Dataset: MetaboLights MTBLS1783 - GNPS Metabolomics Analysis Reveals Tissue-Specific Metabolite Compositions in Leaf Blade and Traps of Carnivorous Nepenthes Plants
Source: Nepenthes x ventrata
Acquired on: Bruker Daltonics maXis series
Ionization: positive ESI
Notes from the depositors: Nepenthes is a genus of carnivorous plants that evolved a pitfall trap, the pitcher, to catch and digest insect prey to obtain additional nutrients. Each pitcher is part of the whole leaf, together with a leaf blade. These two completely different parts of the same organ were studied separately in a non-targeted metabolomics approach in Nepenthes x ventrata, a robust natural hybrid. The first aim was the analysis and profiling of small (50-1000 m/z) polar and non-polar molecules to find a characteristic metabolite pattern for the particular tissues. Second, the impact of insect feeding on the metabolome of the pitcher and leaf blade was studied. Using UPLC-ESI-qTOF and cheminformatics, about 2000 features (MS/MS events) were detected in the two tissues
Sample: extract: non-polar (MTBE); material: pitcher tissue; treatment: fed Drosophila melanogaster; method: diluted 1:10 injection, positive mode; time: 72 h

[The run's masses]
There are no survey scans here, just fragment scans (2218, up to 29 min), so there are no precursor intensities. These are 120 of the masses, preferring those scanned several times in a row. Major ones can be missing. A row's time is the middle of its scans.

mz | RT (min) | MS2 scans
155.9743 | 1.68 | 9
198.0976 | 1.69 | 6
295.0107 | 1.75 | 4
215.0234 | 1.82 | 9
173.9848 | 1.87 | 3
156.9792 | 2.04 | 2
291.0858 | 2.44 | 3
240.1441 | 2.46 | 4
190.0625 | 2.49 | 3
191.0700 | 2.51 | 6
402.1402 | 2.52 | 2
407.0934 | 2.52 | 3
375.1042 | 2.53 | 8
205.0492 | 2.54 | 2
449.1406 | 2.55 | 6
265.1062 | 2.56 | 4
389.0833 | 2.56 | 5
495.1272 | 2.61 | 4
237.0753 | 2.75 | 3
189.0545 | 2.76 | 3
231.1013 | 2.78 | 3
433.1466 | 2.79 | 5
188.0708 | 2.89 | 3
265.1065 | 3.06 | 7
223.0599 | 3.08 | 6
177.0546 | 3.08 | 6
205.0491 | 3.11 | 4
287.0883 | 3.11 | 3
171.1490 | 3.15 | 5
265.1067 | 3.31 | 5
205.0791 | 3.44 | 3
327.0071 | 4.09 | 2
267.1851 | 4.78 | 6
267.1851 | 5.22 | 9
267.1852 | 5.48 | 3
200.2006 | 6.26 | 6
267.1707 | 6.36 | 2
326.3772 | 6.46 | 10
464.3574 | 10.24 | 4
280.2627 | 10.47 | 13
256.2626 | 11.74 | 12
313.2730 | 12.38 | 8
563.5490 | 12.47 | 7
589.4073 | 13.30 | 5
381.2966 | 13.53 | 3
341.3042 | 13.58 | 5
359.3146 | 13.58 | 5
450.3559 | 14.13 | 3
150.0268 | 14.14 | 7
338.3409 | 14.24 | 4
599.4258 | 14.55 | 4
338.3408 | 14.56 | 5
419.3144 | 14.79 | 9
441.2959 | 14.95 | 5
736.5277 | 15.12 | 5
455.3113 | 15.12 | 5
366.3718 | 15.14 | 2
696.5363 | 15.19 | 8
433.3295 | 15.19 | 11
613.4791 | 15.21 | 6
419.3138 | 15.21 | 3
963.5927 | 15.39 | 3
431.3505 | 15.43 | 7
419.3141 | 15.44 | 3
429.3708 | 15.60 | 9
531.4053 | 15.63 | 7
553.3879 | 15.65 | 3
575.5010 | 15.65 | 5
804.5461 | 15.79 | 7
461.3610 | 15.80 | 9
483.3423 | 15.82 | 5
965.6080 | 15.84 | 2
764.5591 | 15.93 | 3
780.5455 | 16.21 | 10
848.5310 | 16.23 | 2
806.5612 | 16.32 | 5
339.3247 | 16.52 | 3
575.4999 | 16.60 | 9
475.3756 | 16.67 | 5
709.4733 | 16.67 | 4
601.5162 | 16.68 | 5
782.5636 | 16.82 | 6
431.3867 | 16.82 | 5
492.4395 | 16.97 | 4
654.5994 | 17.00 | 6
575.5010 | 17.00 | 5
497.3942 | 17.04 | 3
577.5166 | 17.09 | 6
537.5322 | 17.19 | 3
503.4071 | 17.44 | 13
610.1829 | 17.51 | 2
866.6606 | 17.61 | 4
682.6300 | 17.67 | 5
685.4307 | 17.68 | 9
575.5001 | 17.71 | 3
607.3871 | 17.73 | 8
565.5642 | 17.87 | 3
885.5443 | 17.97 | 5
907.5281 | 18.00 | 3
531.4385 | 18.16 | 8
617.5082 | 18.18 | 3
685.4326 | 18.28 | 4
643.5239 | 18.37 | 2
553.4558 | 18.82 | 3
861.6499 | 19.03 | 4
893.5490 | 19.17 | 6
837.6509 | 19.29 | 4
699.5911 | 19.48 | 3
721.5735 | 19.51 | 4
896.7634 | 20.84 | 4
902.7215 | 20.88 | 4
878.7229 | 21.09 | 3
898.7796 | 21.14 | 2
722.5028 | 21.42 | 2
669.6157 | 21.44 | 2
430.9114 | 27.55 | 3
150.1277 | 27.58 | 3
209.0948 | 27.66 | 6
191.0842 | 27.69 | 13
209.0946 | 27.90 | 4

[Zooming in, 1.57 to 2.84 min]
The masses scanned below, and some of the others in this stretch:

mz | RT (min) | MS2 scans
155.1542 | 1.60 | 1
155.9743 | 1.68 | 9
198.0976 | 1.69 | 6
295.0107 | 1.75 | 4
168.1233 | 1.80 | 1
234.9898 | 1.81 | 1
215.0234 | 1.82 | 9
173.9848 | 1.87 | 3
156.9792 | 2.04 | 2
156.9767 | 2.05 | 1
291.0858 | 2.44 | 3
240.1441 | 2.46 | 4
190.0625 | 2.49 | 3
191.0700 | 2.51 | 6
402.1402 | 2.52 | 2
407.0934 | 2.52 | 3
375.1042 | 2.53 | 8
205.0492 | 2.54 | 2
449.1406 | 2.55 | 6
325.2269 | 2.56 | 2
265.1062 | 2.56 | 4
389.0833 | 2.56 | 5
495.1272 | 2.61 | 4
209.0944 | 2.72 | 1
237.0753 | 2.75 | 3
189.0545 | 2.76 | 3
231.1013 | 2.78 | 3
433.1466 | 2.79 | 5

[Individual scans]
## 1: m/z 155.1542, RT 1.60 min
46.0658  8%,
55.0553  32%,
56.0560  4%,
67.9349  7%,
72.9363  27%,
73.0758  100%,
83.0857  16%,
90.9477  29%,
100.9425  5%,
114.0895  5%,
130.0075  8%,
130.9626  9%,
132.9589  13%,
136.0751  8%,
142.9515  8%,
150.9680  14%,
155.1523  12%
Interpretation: Tentative composition C9H19N2+. The call may need more than this one scan. Confidence 0.66.
Candidates for C9H18N2 [M+H]+, with the chance of each:
  N'-cyclohexyl-N,N-dimethylmethanimidamide, CN(C)C=NC1CCCCC1 (29%)
  not listed (71%)
Annotated peaks:
  46.0658: C2H8N+
  55.0553: C4H7+
  73.0758: C3H9N2+ (C6H10 lost)
  83.0857: C6H11+ (C3H8N2 lost)
  155.1523: precursor

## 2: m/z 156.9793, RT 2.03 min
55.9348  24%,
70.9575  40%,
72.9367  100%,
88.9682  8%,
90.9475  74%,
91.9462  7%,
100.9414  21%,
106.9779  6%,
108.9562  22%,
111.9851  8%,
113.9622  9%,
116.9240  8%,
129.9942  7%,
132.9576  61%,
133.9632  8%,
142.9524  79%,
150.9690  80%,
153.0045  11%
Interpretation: Reads as inorganic or metal-containing ion. Confidence 0.80.

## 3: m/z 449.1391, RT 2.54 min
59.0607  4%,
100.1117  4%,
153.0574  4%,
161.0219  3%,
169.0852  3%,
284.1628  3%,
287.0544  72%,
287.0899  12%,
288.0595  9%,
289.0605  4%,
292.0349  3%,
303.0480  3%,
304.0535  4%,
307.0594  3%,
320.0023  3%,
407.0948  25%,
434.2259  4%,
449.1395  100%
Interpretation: Ion C20H26NaO10+, likely [M+Na]+ of C20H26O10; structure open.

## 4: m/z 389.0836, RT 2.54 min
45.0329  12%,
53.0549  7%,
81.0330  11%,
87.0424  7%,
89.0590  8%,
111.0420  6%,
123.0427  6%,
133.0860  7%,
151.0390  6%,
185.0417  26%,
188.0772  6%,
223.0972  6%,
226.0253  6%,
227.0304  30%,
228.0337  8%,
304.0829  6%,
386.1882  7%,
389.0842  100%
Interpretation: Tentative composition C17H18NaO9+. Confidence 0.61.
Annotated peaks:
  45.0329: C2H5O+
  81.0330: C5H5O+
  87.0424: C4H7O2+
  89.0590: C4H9O2+
  133.0860: C6H13O3+
  151.0390: C8H7O3+
  185.0417: C6H10NaO5+
  223.0972: C12H15O4+
  227.0304: C11H8NaO4+
  389.0842: precursor

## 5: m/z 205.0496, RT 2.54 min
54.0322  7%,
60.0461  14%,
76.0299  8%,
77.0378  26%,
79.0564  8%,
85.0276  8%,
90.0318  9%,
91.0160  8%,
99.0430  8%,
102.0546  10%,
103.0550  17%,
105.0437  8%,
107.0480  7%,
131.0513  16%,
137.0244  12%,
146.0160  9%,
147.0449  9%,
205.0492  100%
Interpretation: Tentative composition C11H9O4+.

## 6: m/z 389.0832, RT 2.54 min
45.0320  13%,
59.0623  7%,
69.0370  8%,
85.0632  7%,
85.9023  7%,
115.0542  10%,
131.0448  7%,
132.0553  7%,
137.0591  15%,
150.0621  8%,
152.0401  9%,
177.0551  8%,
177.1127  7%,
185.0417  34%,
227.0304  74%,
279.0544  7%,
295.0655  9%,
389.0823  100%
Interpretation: Ion C17H18NaO9+, likely [M+Na]+ of C17H18O9; structure open. Confidence 0.76.
Candidates for C17H18O9 [M+Na]+, with the chance of each:
  Isopsoralenoside, O=C(O)C=Cc1ccc2occc2c1OC1OC(CO)C(O)C(O)C1O (10%)
  Psoralenoside, O=C(O)C=Cc1cc2ccoc2cc1OC1OC(CO)C(O)C(O)C1O (7%)
  not listed (83%)
Annotated peaks:
  45.0320: C2H5O+
  85.0632: C5H9O+
  115.0542: C9H7+
  131.0448: C7H8NaO+
  137.0591: C8H9O2+
  177.0551: C10H9O3+
  185.0417: C6H10NaO5+
  227.0304: C11H8NaO4+
  389.0823: precursor

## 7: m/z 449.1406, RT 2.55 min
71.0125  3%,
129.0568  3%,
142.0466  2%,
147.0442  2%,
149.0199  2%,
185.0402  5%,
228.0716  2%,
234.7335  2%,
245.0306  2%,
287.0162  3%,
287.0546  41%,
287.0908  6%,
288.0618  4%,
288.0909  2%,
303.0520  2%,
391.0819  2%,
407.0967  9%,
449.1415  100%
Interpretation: Ion C20H26NaO10+, likely [M+Na]+ of C20H26O10; structure open.

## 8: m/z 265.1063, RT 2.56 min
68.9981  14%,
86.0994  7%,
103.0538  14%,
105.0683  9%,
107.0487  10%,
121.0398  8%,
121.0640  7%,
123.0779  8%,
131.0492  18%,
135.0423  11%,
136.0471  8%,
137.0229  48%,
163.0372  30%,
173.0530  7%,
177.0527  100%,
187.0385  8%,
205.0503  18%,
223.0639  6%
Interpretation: Ion C14H17O5+, likely [M+H]+ of C14H16O5; structure open. Confidence 0.94.
Annotated peaks:
  68.9981: C3HO2+
  103.0538: C8H7+
  105.0683: C8H9+
  107.0487: C7H7O+
  121.0640: C8H9O+
  131.0492: C9H7O+
  135.0423: C8H7O2+
  137.0229: C7H5O3+
  163.0372: C9H7O3+
  177.0527: C10H9O3+ (C4H8O2 lost)
  187.0385: C11H7O3+
  205.0503: C11H9O4+ (C3H8O lost)

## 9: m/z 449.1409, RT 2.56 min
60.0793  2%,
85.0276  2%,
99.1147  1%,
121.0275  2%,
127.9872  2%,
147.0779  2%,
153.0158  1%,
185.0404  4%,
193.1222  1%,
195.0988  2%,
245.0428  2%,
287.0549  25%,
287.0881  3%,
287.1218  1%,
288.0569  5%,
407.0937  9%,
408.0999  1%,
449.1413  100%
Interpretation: Ion C20H26NaO10+, likely [M+Na]+ of C20H26O10; structure open.

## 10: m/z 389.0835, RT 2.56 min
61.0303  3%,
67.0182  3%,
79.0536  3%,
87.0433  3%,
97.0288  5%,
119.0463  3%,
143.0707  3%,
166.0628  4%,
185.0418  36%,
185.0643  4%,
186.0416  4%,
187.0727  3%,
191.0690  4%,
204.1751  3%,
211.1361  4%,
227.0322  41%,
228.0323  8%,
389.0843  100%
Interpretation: Ion C17H18NaO9+, likely [M+Na]+ of C17H18O9; structure open. Confidence 0.92.
Annotated peaks:
  67.0182: C4H3O+
  79.0536: C6H7+
  87.0433: C4H7O2+
  97.0288: C5H5O2+
  119.0463: C6H8NaO+
  143.0707: C7H11O3+
  185.0643: C5H13O7+
  389.0843: precursor

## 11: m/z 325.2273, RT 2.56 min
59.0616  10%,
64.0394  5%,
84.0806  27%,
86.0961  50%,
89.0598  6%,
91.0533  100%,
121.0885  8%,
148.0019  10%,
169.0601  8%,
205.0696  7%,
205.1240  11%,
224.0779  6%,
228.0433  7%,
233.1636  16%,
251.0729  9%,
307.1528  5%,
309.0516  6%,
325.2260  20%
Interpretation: [M]+ of C21H29N2O, probably Denatonium, CC[N+](CC)(CC(=O)Nc1c(C)cccc1C)Cc1ccccc1. Confidence 0.84. Likely class: Carboxylic acids and derivatives. A better scan would help confirm this.
Candidates for C21H29N2O [M]+, with the chance of each:
  Denatonium, CC[N+](CC)(CC(=O)Nc1c(C)cccc1C)Cc1ccccc1 (84%)
  not listed (16%)
Annotated peaks:
  59.0616: C2H7N2+
  84.0806: C5H10N+
  86.0961: C5H12N+
  91.0533: C7H7+ benzyl/tropylium
  233.1636: C14H21N2O+ (C7H8 lost)
  325.2260: precursor

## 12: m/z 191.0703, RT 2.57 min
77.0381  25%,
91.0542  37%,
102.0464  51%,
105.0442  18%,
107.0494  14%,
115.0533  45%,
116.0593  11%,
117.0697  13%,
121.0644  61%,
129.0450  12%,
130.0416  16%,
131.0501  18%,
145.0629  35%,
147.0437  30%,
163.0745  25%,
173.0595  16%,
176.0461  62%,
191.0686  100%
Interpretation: Ion formula C11H11O3+; adduct and structure open. Confidence 1.00.
Annotated peaks:
  77.0381: C6H5+
  91.0542: C7H7+
  107.0494: C7H7O+ (C4H4O2 lost)
  115.0533: C9H7+ (C2H4O3 lost)
  117.0697: C9H9+ (C2H2O3 lost)
  121.0644: C8H9O+ (C3H2O2 lost)
  131.0501: C9H7O+ (C2H4O2 lost)
  145.0629: C10H9O+ (CH2O2 lost)
  147.0437: C9H7O2+ (C2H4O lost)
  163.0745: C10H11O2+ (CO lost)
  173.0595: C11H9O2+ (H2O lost)
  191.0686: precursor

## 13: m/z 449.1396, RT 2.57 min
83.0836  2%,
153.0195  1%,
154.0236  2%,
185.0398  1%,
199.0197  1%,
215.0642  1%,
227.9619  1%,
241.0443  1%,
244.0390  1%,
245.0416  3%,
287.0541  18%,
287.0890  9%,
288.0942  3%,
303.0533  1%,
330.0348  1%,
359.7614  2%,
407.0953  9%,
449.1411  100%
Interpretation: Ion C20H26NaO10+, likely [M+Na]+ of C20H26O10; structure open. Confidence 0.77.
Annotated peaks:
  83.0836: C6H11+
  185.0398: C6H10NaO5+
  199.0197: C6H8NaO6+
  241.0443: C12H10NaO4+
  287.0541: C13H12NaO6+
  407.0953: C17H20NaO10+ (C3H6 lost)
  449.1411: precursor

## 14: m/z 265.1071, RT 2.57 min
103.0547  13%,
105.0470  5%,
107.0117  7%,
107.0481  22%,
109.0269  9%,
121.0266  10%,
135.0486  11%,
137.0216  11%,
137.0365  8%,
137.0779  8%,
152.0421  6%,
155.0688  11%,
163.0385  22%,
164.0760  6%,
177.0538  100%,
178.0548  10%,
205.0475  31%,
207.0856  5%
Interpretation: Ion C14H17O5+, likely [M+H]+ of C14H16O5; structure open. Confidence 0.93.
Annotated peaks:
  103.0547: C8H7+
  107.0481: C7H7O+
  109.0269: C6H5O2+
  121.0266: C7H5O2+
  137.0216: C7H5O3+
  155.0688: C8H11O3+
  163.0385: C9H7O3+
  177.0538: C10H9O3+ (C4H8O2 lost)
  205.0475: C11H9O4+ (C3H8O lost)

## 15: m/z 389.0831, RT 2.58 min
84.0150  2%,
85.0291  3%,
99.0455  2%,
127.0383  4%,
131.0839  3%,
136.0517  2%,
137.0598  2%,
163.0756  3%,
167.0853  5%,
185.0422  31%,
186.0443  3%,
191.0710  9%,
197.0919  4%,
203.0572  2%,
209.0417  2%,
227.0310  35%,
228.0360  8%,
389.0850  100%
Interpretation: Ion C17H18NaO9+, likely [M+Na]+ of C17H18O9; structure open. Confidence 0.93.
Annotated peaks:
  85.0291: C4H5O2+
  127.0383: C6H7O3+
  137.0598: C8H9O2+
  163.0756: C10H11O2+
  167.0853: C13H11+
  191.0710: C11H11O3+
  197.0919: C12H14NaO+
  227.0310: C11H8NaO4+
  389.0850: precursor

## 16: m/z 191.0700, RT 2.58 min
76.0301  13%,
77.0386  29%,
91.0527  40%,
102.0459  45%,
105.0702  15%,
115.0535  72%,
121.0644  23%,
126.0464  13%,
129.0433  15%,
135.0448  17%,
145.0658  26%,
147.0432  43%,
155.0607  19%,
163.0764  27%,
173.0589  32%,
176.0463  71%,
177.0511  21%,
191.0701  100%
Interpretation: Ion formula C11H11O3+; adduct and structure open. Confidence 1.00.
Annotated peaks:
  77.0386: C6H5+
  91.0527: C7H7+
  105.0702: C8H9+ (C3H2O3 lost)
  115.0535: C9H7+ (C2H4O3 lost)
  121.0644: C8H9O+ (C3H2O2 lost)
  135.0448: C8H7O2+ (C3H4O lost)
  145.0658: C10H9O+ (CH2O2 lost)
  147.0432: C9H7O2+ (C2H4O lost)
  163.0764: C10H11O2+ (CO lost)
  173.0589: C11H9O2+ (H2O lost)
  191.0701: precursor

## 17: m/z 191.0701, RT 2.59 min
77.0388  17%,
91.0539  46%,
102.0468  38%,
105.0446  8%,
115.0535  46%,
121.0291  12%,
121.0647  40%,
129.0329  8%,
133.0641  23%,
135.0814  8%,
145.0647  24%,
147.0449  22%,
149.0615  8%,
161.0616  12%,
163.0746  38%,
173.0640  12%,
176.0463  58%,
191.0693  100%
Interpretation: Ion formula C11H11O3+; adduct and structure open. Confidence 1.00.
Annotated peaks:
  77.0388: C6H5+
  91.0539: C7H7+
  115.0535: C9H7+ (C2H4O3 lost)
  121.0291: C7H5O2+ (C4H6O lost)
  121.0647: C8H9O+ (C3H2O2 lost)
  129.0329: C9H5O+ (C2H6O2 lost)
  133.0641: C9H9O+ (C2H2O2 lost)
  135.0814: C9H11O+ (C2O2 lost)
  145.0647: C10H9O+ (CH2O2 lost)
  147.0449: C9H7O2+ (C2H4O lost)
  163.0746: C10H11O2+ (CO lost)
  191.0693: precursor

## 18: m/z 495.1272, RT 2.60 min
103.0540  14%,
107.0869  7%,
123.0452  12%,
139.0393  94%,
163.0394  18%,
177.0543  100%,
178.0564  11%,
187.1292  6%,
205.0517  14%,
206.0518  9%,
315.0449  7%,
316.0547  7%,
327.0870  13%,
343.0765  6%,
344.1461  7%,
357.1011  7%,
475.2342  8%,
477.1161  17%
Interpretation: Tentative composition C26H23O10+. Confidence 0.57.
Annotated peaks:
  103.0540: C8H7+
  139.0393: C7H7O3+
  163.0394: C9H7O3+
  177.0543: C10H9O3+
  327.0870: C18H15O6+
  477.1161: C26H21O9+ (H2O lost)

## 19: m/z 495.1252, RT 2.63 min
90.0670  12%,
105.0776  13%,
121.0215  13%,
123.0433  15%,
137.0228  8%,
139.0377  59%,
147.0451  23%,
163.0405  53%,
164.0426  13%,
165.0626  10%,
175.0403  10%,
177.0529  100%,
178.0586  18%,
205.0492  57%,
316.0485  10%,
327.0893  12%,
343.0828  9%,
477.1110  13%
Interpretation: Mass differences fit H2O to 477.1110. Candidate ion formulas, none certain: C21H23N2O12+ 0.26.

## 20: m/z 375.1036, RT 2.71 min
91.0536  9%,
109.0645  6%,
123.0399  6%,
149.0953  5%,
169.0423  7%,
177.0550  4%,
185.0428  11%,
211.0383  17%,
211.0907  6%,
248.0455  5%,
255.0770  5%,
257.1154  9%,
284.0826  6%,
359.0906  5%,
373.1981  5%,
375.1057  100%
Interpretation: Candidate ion formulas, none certain: C15H23N2O5S2+ 0.08.

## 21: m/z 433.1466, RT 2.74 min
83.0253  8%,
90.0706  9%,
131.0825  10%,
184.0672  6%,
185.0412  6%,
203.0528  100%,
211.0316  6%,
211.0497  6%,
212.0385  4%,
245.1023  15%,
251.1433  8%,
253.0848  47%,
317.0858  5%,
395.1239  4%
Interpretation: Ion C20H26NaO9+, likely [M+Na]+ of C20H26O9; structure open. Confidence 0.88.
Annotated peaks:
  185.0412: C6H10NaO5+
  245.1023: C11H17O6+
  251.1433: C18H19O+
  253.0848: C14H14NaO3+

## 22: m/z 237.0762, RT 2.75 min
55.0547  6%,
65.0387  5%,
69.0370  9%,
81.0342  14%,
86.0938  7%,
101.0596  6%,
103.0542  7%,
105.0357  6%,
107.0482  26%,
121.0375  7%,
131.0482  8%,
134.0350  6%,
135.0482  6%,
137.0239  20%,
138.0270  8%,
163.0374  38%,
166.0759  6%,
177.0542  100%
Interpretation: Ion C12H13O5+, likely [M+H]+ of C12H12O5; structure open. Confidence 0.93.
Annotated peaks:
  55.0547: C4H7+
  65.0387: C5H5+
  81.0342: C5H5O+
  101.0596: C5H9O2+
  103.0542: C8H7+
  107.0482: C7H7O+
  131.0482: C9H7O+
  137.0239: C7H5O3+
  163.0374: C9H7O3+ (C3H6O2 lost)
  177.0542: C10H9O3+ (C2H4O2 lost)

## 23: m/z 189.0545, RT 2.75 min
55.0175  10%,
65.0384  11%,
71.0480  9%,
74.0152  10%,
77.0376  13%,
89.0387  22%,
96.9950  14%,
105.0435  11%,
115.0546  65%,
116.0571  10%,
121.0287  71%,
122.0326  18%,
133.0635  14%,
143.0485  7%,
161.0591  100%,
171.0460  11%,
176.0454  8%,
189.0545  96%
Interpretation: Ion formula C11H9O3+; adduct and structure open. Confidence 1.00. Likely class: Naphthalenes. Possibly formed in the source.
Annotated peaks:
  55.0175: C3H3O+
  65.0384: C5H5+
  77.0376: C6H5+
  89.0387: C7H5+
  115.0546: C9H7+ (C2H2O3 lost)
  121.0287: C7H5O2+ (C4H4O lost)
  133.0635: C9H9O+ (C2O2 lost)
  143.0485: C10H7O+ (CH2O2 lost)
  161.0591: C10H9O2+ (CO lost)
  189.0545: precursor

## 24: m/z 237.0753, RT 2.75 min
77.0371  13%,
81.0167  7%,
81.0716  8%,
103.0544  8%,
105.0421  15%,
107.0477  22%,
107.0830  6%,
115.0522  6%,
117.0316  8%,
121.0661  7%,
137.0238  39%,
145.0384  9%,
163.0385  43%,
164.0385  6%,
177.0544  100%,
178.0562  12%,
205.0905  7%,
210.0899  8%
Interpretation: Ion C12H13O5+, likely [M+H]+ of C12H12O5; structure open. Confidence 0.92.
Annotated peaks:
  77.0371: C6H5+
  103.0544: C8H7+
  107.0477: C7H7O+
  115.0522: C9H7+
  117.0316: C8H5O+
  137.0238: C7H5O3+
  163.0385: C9H7O3+ (C3H6O2 lost)
  177.0544: C10H9O3+ (C2H4O2 lost)

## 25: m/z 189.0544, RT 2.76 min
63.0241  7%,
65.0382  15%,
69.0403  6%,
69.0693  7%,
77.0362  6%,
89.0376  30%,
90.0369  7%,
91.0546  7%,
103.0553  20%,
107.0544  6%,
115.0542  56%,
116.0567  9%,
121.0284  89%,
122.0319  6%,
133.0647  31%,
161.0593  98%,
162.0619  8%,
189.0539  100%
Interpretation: Ion formula C11H9O3+; adduct and structure open. Confidence 1.00. Likely class: Naphthalenes. Possibly formed in the source.
Annotated peaks:
  63.0241: C5H3+
  65.0382: C5H5+
  89.0376: C7H5+
  91.0546: C7H7+ (C4H2O3 lost)
  103.0553: C8H7+ (C3H2O3 lost)
  115.0542: C9H7+ (C2H2O3 lost)
  121.0284: C7H5O2+ (C4H4O lost)
  133.0647: C9H9O+ (C2O2 lost)
  161.0593: C10H9O2+ (CO lost)
  189.0539: precursor

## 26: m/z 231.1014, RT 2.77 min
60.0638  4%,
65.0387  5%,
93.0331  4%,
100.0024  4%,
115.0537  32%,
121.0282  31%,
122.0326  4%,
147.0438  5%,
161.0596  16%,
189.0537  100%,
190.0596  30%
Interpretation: Ion C14H15O3+, likely [M+H]+ of C14H14O3; structure open. Confidence 0.84.
Candidates for C14H14O3 [M+H]+, with the chance of each:
  2-methyl-5-propan-2-yloxynaphthalene-1,4-dione, CC1=CC(=O)c2c(OC(C)C)cccc2C1=O (35%)
  not listed (65%)
Annotated peaks:
  65.0387: C5H5+
  93.0331: C6H5O+
  115.0537: C9H7+
  121.0282: C7H5O2+
  147.0438: C9H7O2+ (C5H8O lost)
  161.0596: C10H9O2+ (C4H6O lost)
  189.0537: C11H9O3+ (C3H6 lost)

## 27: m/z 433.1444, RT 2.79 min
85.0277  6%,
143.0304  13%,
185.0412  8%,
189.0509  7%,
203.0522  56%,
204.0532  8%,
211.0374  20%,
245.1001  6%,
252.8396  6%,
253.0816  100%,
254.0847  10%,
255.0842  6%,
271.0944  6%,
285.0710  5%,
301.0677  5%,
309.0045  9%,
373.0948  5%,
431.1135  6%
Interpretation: Ion C20H26NaO9+, likely [M+Na]+ of C20H26O9; structure open. Confidence 0.89.
Annotated peaks:
  85.0277: C4H5O2+
  143.0304: C4H8NaO4+
  185.0412: C6H10NaO5+
  189.0509: C9H10NaO3+
  253.0816: C14H14NaO3+
  285.0710: C14H14NaO5+
  301.0677: C14H14NaO6+

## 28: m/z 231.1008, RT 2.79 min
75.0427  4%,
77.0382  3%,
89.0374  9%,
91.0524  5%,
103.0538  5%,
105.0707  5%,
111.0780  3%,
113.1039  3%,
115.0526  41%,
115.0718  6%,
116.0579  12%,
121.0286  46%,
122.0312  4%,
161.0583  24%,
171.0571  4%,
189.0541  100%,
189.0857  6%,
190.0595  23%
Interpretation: Ion C14H15O3+, likely [M+H]+ of C14H14O3; structure open. Confidence 0.85.
Candidates for C14H14O3 [M+H]+, with the chance of each:
  2-methyl-5-propan-2-yloxynaphthalene-1,4-dione, CC1=CC(=O)c2c(OC(C)C)cccc2C1=O (35%)
  not listed (65%)
Annotated peaks:
  89.0374: C7H5+
  91.0524: C7H7+
  103.0538: C8H7+
  105.0707: C8H9+
  115.0526: C9H7+
  121.0286: C7H5O2+
  161.0583: C10H9O2+ (C4H6O lost)
  189.0541: C11H9O3+ (C3H6 lost)

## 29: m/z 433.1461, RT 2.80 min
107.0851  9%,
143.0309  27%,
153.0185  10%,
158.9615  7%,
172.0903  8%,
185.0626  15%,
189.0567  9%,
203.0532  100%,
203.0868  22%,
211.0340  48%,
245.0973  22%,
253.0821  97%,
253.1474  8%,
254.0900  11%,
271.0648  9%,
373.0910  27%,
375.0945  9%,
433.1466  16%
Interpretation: Ion C20H26NaO9+, likely [M+Na]+ of C20H26O9; structure open. Confidence 0.89.
Annotated peaks:
  107.0851: C8H11+
  143.0309: C4H8NaO4+
  153.0185: C7H5O4+
  203.0868: C7H16NaO5+
  211.0340: C11H8NaO3+
  253.0821: C14H14NaO3+
  373.0910: C17H18NaO8+ (C3H8O lost)
  433.1466: precursor

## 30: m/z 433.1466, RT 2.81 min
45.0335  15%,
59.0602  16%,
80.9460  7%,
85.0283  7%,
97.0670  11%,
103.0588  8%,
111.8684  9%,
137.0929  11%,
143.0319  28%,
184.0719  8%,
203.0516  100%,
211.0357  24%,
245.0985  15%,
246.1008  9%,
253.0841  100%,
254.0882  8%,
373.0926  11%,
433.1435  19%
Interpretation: Ion C20H26NaO9+, likely [M+Na]+ of C20H26O9; structure open. Confidence 0.89.
Annotated peaks:
  45.0335: C2H5O+
  85.0283: C4H5O2+
  137.0929: C7H14NaO+
  203.0516: C6H12NaO6+
  211.0357: C11H8NaO3+
  253.0841: C14H14NaO3+
  433.1435: precursor

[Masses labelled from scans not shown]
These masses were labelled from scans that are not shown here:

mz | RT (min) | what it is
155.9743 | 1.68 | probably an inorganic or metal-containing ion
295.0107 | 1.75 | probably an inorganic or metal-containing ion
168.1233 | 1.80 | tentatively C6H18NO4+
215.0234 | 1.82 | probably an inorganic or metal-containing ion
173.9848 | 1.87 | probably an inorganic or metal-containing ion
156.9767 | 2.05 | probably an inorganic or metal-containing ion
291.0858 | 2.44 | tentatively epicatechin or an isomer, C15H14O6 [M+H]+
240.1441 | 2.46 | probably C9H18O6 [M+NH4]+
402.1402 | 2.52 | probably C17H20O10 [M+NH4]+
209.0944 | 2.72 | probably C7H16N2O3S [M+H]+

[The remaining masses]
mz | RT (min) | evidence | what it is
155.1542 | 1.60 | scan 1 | tentatively C9H19N2+
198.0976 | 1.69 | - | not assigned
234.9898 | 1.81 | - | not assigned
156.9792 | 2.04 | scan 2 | probably an inorganic or metal-containing ion
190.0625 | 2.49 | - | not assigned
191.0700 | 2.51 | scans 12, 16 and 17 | C11H11O3+
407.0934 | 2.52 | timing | probably [M+Na]+ of the molecule that gives 402.1402 (C17H20O10)
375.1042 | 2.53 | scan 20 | not assigned
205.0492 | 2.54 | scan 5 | tentatively C11H9O4+
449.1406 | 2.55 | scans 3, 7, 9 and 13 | probably C20H26O10 [M+Na]+
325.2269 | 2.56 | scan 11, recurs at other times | likely Denatonium, C21H29N2O [M]+, usually a lab contaminant (perhaps background, or a peak's tail)
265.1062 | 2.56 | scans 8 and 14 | probably C14H16O5 [M+H]+
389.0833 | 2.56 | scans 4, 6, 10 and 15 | probably C17H18O9 [M+Na]+
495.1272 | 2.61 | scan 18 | tentatively C26H23O10+
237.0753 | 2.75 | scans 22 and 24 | probably C12H12O5 [M+H]+
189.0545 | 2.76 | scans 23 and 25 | C11H9O3+
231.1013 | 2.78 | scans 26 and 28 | probably C14H14O3 [M+H]+
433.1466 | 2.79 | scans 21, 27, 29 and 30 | probably C20H26O9 [M+Na]+

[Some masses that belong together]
- At 2.52 min, 2 masses probably come from one molecule, C17H20O10: 402.1402 [M+NH4]+ and 407.0934 [M+Na]+.